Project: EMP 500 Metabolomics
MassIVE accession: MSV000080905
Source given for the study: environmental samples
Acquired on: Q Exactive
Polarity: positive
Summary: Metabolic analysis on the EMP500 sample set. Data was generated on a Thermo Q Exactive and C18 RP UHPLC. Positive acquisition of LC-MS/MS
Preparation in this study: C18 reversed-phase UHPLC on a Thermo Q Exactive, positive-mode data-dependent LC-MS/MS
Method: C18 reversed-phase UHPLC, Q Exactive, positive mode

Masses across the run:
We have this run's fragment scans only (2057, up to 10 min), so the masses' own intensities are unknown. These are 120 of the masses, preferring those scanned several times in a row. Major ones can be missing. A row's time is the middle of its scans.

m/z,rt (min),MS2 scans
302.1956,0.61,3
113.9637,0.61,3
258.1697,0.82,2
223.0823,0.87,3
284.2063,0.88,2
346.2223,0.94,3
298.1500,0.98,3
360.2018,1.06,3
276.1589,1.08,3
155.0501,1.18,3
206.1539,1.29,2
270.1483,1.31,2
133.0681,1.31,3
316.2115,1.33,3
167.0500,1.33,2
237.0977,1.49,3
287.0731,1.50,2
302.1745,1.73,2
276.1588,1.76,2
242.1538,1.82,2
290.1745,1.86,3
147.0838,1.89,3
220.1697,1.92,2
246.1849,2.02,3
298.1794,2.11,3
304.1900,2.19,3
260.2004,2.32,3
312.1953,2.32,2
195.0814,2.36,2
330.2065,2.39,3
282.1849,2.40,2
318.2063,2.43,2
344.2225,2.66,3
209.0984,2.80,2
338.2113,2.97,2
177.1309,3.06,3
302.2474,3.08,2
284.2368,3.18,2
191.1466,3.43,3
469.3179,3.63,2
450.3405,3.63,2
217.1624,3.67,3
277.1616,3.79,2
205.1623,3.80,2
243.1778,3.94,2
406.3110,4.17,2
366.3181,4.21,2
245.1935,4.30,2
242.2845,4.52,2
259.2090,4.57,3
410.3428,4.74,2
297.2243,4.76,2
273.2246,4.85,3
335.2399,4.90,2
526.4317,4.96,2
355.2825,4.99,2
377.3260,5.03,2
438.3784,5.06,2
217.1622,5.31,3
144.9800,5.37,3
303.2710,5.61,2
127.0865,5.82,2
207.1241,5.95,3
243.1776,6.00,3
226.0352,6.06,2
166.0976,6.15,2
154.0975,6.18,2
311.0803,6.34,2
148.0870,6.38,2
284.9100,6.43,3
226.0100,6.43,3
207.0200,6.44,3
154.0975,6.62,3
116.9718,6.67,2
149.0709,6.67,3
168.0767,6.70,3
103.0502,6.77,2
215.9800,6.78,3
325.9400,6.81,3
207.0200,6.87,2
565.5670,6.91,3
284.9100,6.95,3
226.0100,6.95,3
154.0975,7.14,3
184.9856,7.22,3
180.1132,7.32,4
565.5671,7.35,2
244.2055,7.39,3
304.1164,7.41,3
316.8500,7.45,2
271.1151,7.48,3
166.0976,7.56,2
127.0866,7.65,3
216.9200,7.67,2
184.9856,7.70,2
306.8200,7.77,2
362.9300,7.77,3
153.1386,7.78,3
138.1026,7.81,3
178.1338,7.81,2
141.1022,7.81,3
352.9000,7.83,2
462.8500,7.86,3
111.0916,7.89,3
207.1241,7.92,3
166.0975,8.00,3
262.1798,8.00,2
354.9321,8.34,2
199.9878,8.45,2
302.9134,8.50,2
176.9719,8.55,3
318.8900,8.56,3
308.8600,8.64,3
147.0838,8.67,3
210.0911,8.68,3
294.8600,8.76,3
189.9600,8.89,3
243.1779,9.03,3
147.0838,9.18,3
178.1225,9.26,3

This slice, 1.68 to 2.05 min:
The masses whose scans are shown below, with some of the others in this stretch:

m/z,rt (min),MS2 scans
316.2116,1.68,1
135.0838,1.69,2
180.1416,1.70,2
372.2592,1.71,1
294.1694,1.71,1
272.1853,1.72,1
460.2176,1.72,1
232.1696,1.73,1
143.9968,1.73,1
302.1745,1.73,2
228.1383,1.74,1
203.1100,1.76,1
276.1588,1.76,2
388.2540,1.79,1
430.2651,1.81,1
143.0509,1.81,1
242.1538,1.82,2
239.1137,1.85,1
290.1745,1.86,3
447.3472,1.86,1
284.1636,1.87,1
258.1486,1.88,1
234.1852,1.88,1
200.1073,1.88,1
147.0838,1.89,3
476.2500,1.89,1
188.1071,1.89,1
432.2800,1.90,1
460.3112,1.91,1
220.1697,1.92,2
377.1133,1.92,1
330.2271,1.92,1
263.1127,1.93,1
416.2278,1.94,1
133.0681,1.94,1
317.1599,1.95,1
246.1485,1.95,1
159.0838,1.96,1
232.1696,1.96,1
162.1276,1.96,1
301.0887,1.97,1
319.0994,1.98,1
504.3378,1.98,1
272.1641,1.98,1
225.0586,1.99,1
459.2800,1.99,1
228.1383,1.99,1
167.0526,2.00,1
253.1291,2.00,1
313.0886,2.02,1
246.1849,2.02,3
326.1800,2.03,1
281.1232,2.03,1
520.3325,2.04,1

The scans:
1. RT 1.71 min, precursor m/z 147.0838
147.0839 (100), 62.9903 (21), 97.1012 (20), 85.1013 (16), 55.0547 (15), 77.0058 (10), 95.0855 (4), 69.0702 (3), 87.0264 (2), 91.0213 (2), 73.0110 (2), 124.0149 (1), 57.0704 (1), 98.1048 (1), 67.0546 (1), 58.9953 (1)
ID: C7H15OS+; most likely C7H14OS as [M+H]+. No structure assigned. Confidence 0.85.
Annotated peaks:
147.0839: C7H15OS+ (precursor)
97.1012: C7H13+ loss of H2OS
95.0855: C7H11+
91.0213: C3H7OS+ loss of C4H8
87.0264: C4H7S+ loss of C3H8O
85.1013: C6H13+ loss of CH2OS
77.0058: C2H5OS+ loss of C5H10
73.0110: C3H5S+ loss of C4H10O
69.0702: C5H9+ loss of C2H6OS
62.9903: CH3OS+ loss of C6H12
57.0704: C4H9+ loss of C3H6OS
55.0547: C4H7+ loss of C3H8OS

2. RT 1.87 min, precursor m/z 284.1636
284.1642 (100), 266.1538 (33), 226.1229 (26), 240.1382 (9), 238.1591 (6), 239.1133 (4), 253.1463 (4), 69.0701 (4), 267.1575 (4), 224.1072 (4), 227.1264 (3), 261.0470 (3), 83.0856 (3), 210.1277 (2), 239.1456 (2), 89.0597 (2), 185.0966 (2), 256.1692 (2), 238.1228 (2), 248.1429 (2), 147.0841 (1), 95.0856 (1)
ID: Best ion formula, uncertain: C18H22NO2+. Confidence 0.52.
Annotated peaks:
284.1642: C18H22NO2+ (precursor)
266.1538: C18H20NO+ loss of H2O
256.1692: C17H22NO+ loss of CO
253.1463: C17H19NO+•
248.1429: C18H18N+ loss of 2 H2O
240.1382: C16H18NO+ loss of C2H4O
238.1591: C17H20N+ loss of CH2O2
238.1228: C16H16NO+ loss of C2H6O
226.1229: C15H16NO+ loss of C3H6O
224.1072: C15H14NO+ loss of C3H8O
210.1277: C15H16N+ loss of C3H6O2
185.0966: C13H13O+ loss of C5H9NO
95.0856: C7H11+
83.0856: C6H11+
69.0701: C5H9+

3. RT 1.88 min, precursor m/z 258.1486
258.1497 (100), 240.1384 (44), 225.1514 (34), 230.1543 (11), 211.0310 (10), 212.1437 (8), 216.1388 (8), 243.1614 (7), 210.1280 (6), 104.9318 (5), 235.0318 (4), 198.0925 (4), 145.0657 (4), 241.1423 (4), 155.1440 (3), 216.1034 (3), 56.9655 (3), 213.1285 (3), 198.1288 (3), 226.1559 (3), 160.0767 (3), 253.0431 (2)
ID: Composition C16H20NO2+; not identified further. Confidence 0.98.
Annotated peaks:
258.1497: C16H20NO2+ (precursor)
240.1384: C16H18NO+ loss of H2O
230.1543: C15H20NO+ loss of CO
216.1388: C14H18NO+ loss of C2H2O
216.1034: C13H14NO2+ loss of C3H6
213.1285: C15H17O+ loss of CH3NO
212.1437: C15H18N+ loss of CH2O2
210.1280: C15H16N+ loss of CH4O2
198.1288: C14H16N+ loss of C2H4O2
198.0925: C13H12NO+ loss of C3H8O
160.0767: C10H10NO+ loss of C6H10O
145.0657: C10H9O+

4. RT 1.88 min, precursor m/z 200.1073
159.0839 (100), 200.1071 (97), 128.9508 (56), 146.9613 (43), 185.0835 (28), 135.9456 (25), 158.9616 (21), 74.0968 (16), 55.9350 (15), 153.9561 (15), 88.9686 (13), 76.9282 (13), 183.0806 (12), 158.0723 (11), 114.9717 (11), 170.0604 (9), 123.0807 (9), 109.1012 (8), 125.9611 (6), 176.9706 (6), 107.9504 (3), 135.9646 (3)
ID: Best ion formula, uncertain: C13H14NO+. Some main peaks are unassigned, so the spectrum may be mixed.

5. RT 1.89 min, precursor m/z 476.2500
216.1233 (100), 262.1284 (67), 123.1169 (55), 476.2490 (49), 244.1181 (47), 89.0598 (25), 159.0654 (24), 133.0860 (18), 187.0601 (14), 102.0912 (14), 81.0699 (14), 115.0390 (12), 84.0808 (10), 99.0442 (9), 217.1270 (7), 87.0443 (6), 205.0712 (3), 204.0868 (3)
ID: By mass alone: 123.1169 C9H15+, 115.0390 C5H7O3+, 89.0598 C4H9O2+, 87.0443 C4H7O2+, 84.0808 C5H10N+, 81.0699 C6H9+. Often a marker: 89.0598 (polyethylene glycol unit); isomers are possible. Formula candidates: C22H38NO10+, score 0.49. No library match.

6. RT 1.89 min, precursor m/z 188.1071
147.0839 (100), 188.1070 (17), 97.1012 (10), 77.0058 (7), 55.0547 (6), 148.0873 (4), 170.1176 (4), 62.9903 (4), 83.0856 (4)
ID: Best ion formula, uncertain: C12H14NO+. Another ion of the same compound would help confirm this. Some main peaks are unassigned, so the spectrum may be mixed.

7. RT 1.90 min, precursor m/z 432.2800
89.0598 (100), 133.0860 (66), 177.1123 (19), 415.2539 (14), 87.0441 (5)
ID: Likely Nonaethylene glycol, OCCOCCOCCOCCOCCOCCOCCOCCOCCO (C18H38O10, [M+NH4]+). Confidence 0.88. Class: Organooxygen compounds.
Structure candidates for C18H38O10 [M+NH4]+, most likely first:
Nonaethylene glycol, OCCOCCOCCOCCOCCOCCOCCOCCOCCO: 0.88
other: 0.12
Annotated peaks:
415.2539: C18H39O10+ loss of NH3
177.1123: C8H17O4+ (*CCOCCOCCOCCO)
133.0860: C6H13O3+ (*CCOCCOCCO)
89.0598: C4H9O2+ (*CCOCCO)
87.0441: C4H7O2+

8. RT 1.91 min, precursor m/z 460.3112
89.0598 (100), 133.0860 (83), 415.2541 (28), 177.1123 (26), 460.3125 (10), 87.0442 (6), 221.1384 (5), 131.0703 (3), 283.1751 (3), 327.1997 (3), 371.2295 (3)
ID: Tentatively PEG-10EO, CCOCCOCCOCCOCCOCCOCCOCCOCCOCCO (C20H42O10, [M+NH4]+). Confidence 0.55. Class: Organooxygen compounds.
Structure candidates for C20H42O10 [M+NH4]+, most likely first:
PEG-10EO, CCOCCOCCOCCOCCOCCOCCOCCOCCOCCO: 0.55
other: 0.45
Annotated peaks:
460.3125: C20H46NO10+ (precursor)
415.2541: C18H39O10+ loss of C2H7N
221.1384: C10H21O5+
177.1123: C8H17O4+
133.0860: C6H13O3+
89.0598: C4H9O2+
87.0442: C4H7O2+

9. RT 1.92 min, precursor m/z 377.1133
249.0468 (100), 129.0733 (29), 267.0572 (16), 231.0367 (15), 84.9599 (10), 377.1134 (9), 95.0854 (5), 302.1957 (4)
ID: Formula candidates: C19H19F2N2O2S+, score 0.34. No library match.

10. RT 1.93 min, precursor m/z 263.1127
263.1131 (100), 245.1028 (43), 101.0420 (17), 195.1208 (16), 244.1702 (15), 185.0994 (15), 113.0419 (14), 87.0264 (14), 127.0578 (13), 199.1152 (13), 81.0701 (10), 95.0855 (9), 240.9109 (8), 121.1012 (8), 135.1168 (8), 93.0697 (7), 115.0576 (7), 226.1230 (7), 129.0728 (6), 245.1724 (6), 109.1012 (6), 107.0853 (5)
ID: Composition C11H19O7+; not identified further. This scan alone may not settle the call.

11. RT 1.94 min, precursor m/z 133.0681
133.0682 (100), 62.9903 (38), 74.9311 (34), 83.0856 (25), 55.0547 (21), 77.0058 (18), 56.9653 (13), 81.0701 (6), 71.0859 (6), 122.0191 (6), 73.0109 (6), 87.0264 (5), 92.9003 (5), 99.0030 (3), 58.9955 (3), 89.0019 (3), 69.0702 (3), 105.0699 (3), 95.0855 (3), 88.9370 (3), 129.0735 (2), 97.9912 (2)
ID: Best ion formula, uncertain: C6H13OS+. Confidence 0.70.
Structure candidates for C6H12OS [M+H]+, most likely first:
1-sulfinylhexane, CCCCCC=S=O: 0.17
3-methyl-1-sulfinylpentane, CCC(C)CC=S=O: 0.04
other: 0.79
Annotated peaks:
133.0682: C6H13OS+ (precursor)
87.0264: C4H7S+ loss of C2H6O
83.0856: C6H11+ loss of H2OS
81.0701: C6H9+
77.0058: C2H5OS+ loss of C4H8
73.0109: C3H5S+ loss of C3H8O
71.0859: C5H11+ loss of CH2OS
69.0702: C5H9+ loss of CH4OS
62.9903: CH3OS+ loss of C5H10
58.9955: C2H3S+ loss of C4H10O
55.0547: C4H7+ loss of C2H6OS

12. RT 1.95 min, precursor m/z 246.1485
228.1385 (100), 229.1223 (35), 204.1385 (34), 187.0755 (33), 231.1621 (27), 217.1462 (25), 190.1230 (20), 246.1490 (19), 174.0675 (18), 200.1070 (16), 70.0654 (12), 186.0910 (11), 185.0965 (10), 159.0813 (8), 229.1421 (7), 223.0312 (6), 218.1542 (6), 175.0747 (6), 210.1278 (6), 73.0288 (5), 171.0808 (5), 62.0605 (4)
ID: Composition C15H20NO2+; not identified further. Confidence 0.99.
Annotated peaks:
246.1490: C15H20NO2+ (precursor)
229.1223: C15H17O2+ loss of NH3
228.1385: C15H18NO+ loss of H2O
218.1542: C14H20NO+ loss of CO
217.1462: C14H19NO+•
210.1278: C15H16N+ loss of 2 H2O
204.1385: C13H18NO+ loss of C2H2O
200.1070: C13H14NO+ loss of C2H6O
190.1230: C12H16NO+ loss of C3H4O
187.0755: C12H11O2+ loss of C3H9N
186.0910: C12H12NO+ loss of C3H8O
185.0965: C13H13O+ loss of C2H7NO
175.0747: C11H11O2+ loss of C4H9N
174.0675: C11H10O2+•
171.0808: C12H11O+ loss of C3H9NO
159.0813: C11H11O+ loss of C4H9NO
73.0288: C3H5O2+
70.0654: C4H8N+
62.0605: C2H8NO+

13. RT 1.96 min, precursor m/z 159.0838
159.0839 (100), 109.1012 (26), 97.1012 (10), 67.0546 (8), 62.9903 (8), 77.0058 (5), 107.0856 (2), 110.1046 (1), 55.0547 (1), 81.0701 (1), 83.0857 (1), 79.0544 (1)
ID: C8H15OS+; most likely C8H14OS as [M+H]+. No structure assigned. Confidence 0.76.
Structure candidates for C8H14OS [M+H]+, most likely first:
1-oxido-4-propan-2-ylidenethian-1-ium, CC(C)=C1CC[S+]([O-])CC1: 0.05
O=S=CCC1CCCCC1 (in silico): 0.05
other: 0.90
Annotated peaks:
159.0839: C8H15OS+ (precursor)
109.1012: C8H13+ loss of H2OS
107.0856: C8H11+
97.1012: C7H13+ loss of CH2OS
77.0058: C2H5OS+ loss of C6H10
67.0546: C5H7+ loss of C3H8OS
62.9903: CH3OS+ loss of C7H12
55.0547: C4H7+

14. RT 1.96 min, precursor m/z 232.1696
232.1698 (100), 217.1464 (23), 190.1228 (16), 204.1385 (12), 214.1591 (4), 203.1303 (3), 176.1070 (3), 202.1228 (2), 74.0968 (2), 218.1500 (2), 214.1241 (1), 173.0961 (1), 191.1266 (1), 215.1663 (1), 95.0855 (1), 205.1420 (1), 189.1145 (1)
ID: C15H22NO+; most likely C15H21NO as [M+H]+. No structure assigned. Confidence 0.85.
Annotated peaks:
232.1698: C15H22NO+ (precursor)
217.1464: C14H19NO+•
214.1591: C15H20N+ loss of H2O
204.1385: C13H18NO+ loss of C2H4
203.1303: C13H17NO+•
202.1228: C13H16NO+ loss of C2H6
190.1228: C12H16NO+ loss of C3H6
176.1070: C11H14NO+ loss of C4H8
74.0968: C4H12N+

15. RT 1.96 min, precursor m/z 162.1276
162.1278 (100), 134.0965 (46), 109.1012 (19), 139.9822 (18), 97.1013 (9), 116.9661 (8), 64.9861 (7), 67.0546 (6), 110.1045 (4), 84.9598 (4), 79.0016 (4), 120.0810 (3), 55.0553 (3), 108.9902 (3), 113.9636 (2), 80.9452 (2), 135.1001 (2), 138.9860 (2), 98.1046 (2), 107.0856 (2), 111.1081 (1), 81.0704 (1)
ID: C11H16N+; most likely C11H15N as [M+H]+. No structure assigned. Confidence 0.93.
Annotated peaks:
162.1278: C11H16N+ (precursor)
134.0965: C9H12N+ loss of C2H4
120.0810: C8H10N+ loss of C3H6
109.1012: C8H13+ loss of C3H3N
97.1013: C7H13+ loss of C4H3N
67.0546: C5H7+ loss of C6H9N
55.0553: C4H7+

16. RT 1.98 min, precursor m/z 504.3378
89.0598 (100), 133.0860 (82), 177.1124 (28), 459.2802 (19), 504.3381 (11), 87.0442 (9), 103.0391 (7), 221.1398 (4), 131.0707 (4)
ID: Tentatively CCOCCOCCOCCOCCOCCOCCOCCOCCOCCOCCO (C22H46O11, [M+NH4]+). Confidence 0.64.
Structure candidates for C22H46O11 [M+NH4]+, most likely first:
CCOCCOCCOCCOCCOCCOCCOCCOCCOCCOCCO: 0.64
OCCOCCOCCOCCOCCCCOCCOCCOCCOCCOCCO: 0.03
other: 0.33
Annotated peaks:
504.3381: C22H50NO11+ (precursor)
459.2802: C20H43O11+ loss of C2H7N
221.1398: C10H21O5+
177.1124: C8H17O4+
133.0860: C6H13O3+
103.0391: C4H7O3+
89.0598: C4H9O2+
87.0442: C4H7O2+

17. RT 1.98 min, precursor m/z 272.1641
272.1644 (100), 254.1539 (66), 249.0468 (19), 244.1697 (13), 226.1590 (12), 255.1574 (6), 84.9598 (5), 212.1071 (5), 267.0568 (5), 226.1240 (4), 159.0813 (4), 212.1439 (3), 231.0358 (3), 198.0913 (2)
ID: Best ion formula, uncertain: C17H22NO2+. Confidence 0.84.
Annotated peaks:
272.1644: C17H22NO2+ (precursor)
254.1539: C17H20NO+ loss of H2O
244.1697: C16H22NO+ loss of CO
226.1590: C16H20N+ loss of CH2O2
226.1240: C15H16NO+ loss of C2H6O
212.1439: C15H18N+ loss of C2H4O2
212.1071: C14H14NO+ loss of C3H8O
159.0813: C11H11O+

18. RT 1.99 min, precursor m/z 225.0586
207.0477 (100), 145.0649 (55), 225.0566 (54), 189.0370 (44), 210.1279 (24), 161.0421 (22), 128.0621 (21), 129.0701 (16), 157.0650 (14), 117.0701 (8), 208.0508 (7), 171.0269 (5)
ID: Best ion formula, uncertain: C11H13O3S+. Confidence 0.66.
Annotated peaks:
225.0566: C11H13O3S+ (precursor)
207.0477: C11H11O2S+ loss of H2O
189.0370: C11H9OS+ loss of 2 H2O
171.0269: C11H7S+ loss of 3 H2O
161.0421: C10H9S+ loss of CH2O2 + H2O
157.0650: C11H9O+
145.0649: C10H9O+ loss of CH4O2S
129.0701: C10H9+ loss of CH4O3S
128.0621: C10H8+•
117.0701: C9H9+

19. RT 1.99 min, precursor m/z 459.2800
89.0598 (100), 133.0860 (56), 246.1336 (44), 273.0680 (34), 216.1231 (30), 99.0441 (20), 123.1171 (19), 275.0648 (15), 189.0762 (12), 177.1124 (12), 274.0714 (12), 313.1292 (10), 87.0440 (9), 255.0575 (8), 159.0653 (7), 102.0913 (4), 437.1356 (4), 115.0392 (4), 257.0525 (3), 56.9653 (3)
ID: Likely decaethylene glycol, OCCOCCOCCOCCOCCOCCOCCOCCOCCOCCO (C20H42O11, [M+H]+). Confidence 0.73. Class: Organooxygen compounds.
Structure candidates for C20H42O11 [M+H]+, most likely first:
decaethylene glycol, OCCOCCOCCOCCOCCOCCOCCOCCOCCOCCO: 0.73
other: 0.27
Annotated peaks:
189.0762: C8H13O5+
177.1124: C8H17O4+ (*CCOCCOCCOCCO)
159.0653: C7H11O4+
133.0860: C6H13O3+ (*CCOCCOCCO)
123.1171: C9H15+
99.0441: C5H7O2+
89.0598: C4H9O2+ (*CCOCCO)
87.0440: C4H7O2+

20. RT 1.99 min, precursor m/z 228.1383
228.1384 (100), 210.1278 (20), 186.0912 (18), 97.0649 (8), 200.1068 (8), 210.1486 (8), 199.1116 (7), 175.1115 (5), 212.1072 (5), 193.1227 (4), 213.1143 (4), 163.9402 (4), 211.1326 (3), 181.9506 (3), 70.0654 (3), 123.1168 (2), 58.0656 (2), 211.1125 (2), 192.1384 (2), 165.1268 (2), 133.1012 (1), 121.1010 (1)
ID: Composition C15H18NO+; not identified further. Confidence 0.99.
Annotated peaks:
228.1384: C15H18NO+ (precursor)
213.1143: C14H15NO+•
212.1072: C14H14NO+ loss of CH4
211.1125: C15H15O+ loss of NH3
210.1278: C15H16N+ loss of H2O
200.1068: C13H14NO+ loss of C2H4
199.1116: C14H15O+ loss of CH3N
186.0912: C12H12NO+ loss of C3H6
175.1115: C12H15O+ loss of C3H3N
133.1012: C10H13+ loss of C5H5NO
123.1168: C9H15+
121.1010: C9H13+
97.0649: C6H9O+
70.0654: C4H8N+
58.0656: C3H8N+

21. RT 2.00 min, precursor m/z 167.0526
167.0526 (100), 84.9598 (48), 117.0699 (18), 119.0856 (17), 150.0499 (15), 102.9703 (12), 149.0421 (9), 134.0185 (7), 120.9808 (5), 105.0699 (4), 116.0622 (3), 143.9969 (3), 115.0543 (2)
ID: C9H11OS+; most likely C9H10OS as [M+H]+. No structure assigned. This scan alone may not settle the call. Confidence 0.89.
Annotated peaks:
167.0526: C9H11OS+ (precursor)
150.0499: C9H10S+•
149.0421: C9H9S+ loss of H2O
134.0185: C8H6S+•
119.0856: C9H11+ loss of OS
117.0699: C9H9+ loss of H2OS
105.0699: C8H9+ loss of CH2OS

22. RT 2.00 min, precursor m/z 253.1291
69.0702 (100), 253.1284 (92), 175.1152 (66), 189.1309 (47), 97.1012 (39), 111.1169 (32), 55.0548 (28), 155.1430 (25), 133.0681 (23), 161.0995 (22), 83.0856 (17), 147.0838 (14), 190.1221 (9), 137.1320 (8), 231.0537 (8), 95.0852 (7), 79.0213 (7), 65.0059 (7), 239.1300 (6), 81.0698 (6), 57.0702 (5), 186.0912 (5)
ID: Best ion formula, uncertain: C11H17N4O3+. The call may need more than this one scan. Confidence 0.56.
Structure candidates for C11H16N4O3 [M+H]+, most likely first:
Histidylproline, NC(Cc1c[nH]cn1)C(=O)N1CCCC1C(=O)O: 0.37
Pro-His, O=C(O)C(Cc1cnc[nH]1)NC(=O)C1CCCN1: 0.03
other: 0.60
Annotated peaks:
253.1284: C11H17N4O3+ (precursor)
111.1169: C8H15+
97.1012: C7H13+
95.0852: C7H11+
83.0856: C6H11+
81.0698: C6H9+
69.0702: C5H9+
57.0702: C4H9+
55.0548: C4H7+

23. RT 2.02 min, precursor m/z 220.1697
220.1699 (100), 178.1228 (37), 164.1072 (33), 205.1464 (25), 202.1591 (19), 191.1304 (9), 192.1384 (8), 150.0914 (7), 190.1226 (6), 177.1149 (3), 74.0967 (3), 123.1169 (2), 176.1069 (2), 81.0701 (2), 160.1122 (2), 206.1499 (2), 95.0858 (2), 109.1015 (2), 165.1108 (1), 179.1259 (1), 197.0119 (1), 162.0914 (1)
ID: C14H22NO+; most likely C14H21NO as [M+H]+. No structure assigned. Confidence 0.85.
Annotated peaks:
220.1699: C14H22NO+ (precursor)
205.1464: C13H19NO+•
202.1591: C14H20N+ loss of H2O
192.1384: C12H18NO+ loss of C2H4
191.1304: C12H17NO+•
190.1226: C12H16NO+ loss of C2H6
178.1228: C11H16NO+ loss of C3H6
176.1069: C11H14NO+ loss of C3H8
164.1072: C10H14NO+ loss of C4H8
160.1122: C11H14N+ loss of C3H8O
150.0914: C9H12NO+ loss of C5H10
123.1169: C9H15+ loss of C5H7NO
109.1015: C8H13+
95.0858: C7H11+
81.0701: C6H9+
74.0967: C4H12N+

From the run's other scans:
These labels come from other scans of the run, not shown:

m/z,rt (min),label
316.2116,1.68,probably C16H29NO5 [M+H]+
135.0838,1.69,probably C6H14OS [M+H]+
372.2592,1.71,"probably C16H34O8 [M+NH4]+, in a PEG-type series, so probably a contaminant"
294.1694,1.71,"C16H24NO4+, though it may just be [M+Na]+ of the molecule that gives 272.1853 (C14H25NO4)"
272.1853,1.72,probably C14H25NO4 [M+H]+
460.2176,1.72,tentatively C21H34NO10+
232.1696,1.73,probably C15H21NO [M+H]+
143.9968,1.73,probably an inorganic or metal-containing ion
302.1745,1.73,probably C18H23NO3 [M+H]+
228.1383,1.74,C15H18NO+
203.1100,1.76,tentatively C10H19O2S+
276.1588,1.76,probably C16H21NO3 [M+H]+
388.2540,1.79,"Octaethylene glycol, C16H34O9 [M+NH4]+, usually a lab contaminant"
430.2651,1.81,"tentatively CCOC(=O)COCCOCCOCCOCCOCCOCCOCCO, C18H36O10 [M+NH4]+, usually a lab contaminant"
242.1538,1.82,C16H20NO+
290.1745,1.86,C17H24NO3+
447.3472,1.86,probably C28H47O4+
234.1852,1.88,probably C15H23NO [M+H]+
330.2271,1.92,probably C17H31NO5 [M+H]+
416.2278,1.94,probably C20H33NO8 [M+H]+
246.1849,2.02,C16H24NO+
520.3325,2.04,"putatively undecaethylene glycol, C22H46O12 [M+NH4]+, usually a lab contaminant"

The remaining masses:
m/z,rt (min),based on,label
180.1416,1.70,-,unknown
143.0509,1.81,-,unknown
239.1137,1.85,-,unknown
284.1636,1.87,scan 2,tentatively C18H22NO2+
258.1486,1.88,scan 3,C16H20NO2+
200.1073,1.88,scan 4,tentatively C13H14NO+ (the spectrum may be mixed)
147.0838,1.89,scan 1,probably C7H14OS [M+H]+
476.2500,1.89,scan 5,unknown
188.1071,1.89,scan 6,tentatively C12H14NO+ (the spectrum may be mixed)
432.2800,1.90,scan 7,"likely Nonaethylene glycol, C18H38O10 [M+NH4]+, usually a lab contaminant"
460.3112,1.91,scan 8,"tentatively PEG-10EO, C20H42O10 [M+NH4]+, usually a lab contaminant"
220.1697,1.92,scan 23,probably C14H21NO [M+H]+
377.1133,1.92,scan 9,unknown
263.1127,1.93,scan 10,probably C11H19O7+
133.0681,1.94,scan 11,tentatively C6H13OS+
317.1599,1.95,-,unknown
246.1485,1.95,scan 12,C15H20NO2+
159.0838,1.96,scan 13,probably C8H14OS [M+H]+
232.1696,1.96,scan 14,probably C15H21NO [M+H]+
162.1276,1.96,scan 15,probably C11H15N [M+H]+
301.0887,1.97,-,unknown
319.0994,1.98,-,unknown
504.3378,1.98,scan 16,"tentatively CCOCCOCCOCCOCCOCCOCCOCCOCCOCCOCCO, C22H46O11 [M+NH4]+, usually a lab contaminant"
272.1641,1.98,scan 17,tentatively C17H22NO2+
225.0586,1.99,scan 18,tentatively C11H13O3S+
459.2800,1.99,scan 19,"likely decaethylene glycol, C20H42O11 [M+H]+, usually a lab contaminant"
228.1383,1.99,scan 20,C15H18NO+
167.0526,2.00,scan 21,probably C9H10OS [M+H]+
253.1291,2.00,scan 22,tentatively C11H17N4O3+
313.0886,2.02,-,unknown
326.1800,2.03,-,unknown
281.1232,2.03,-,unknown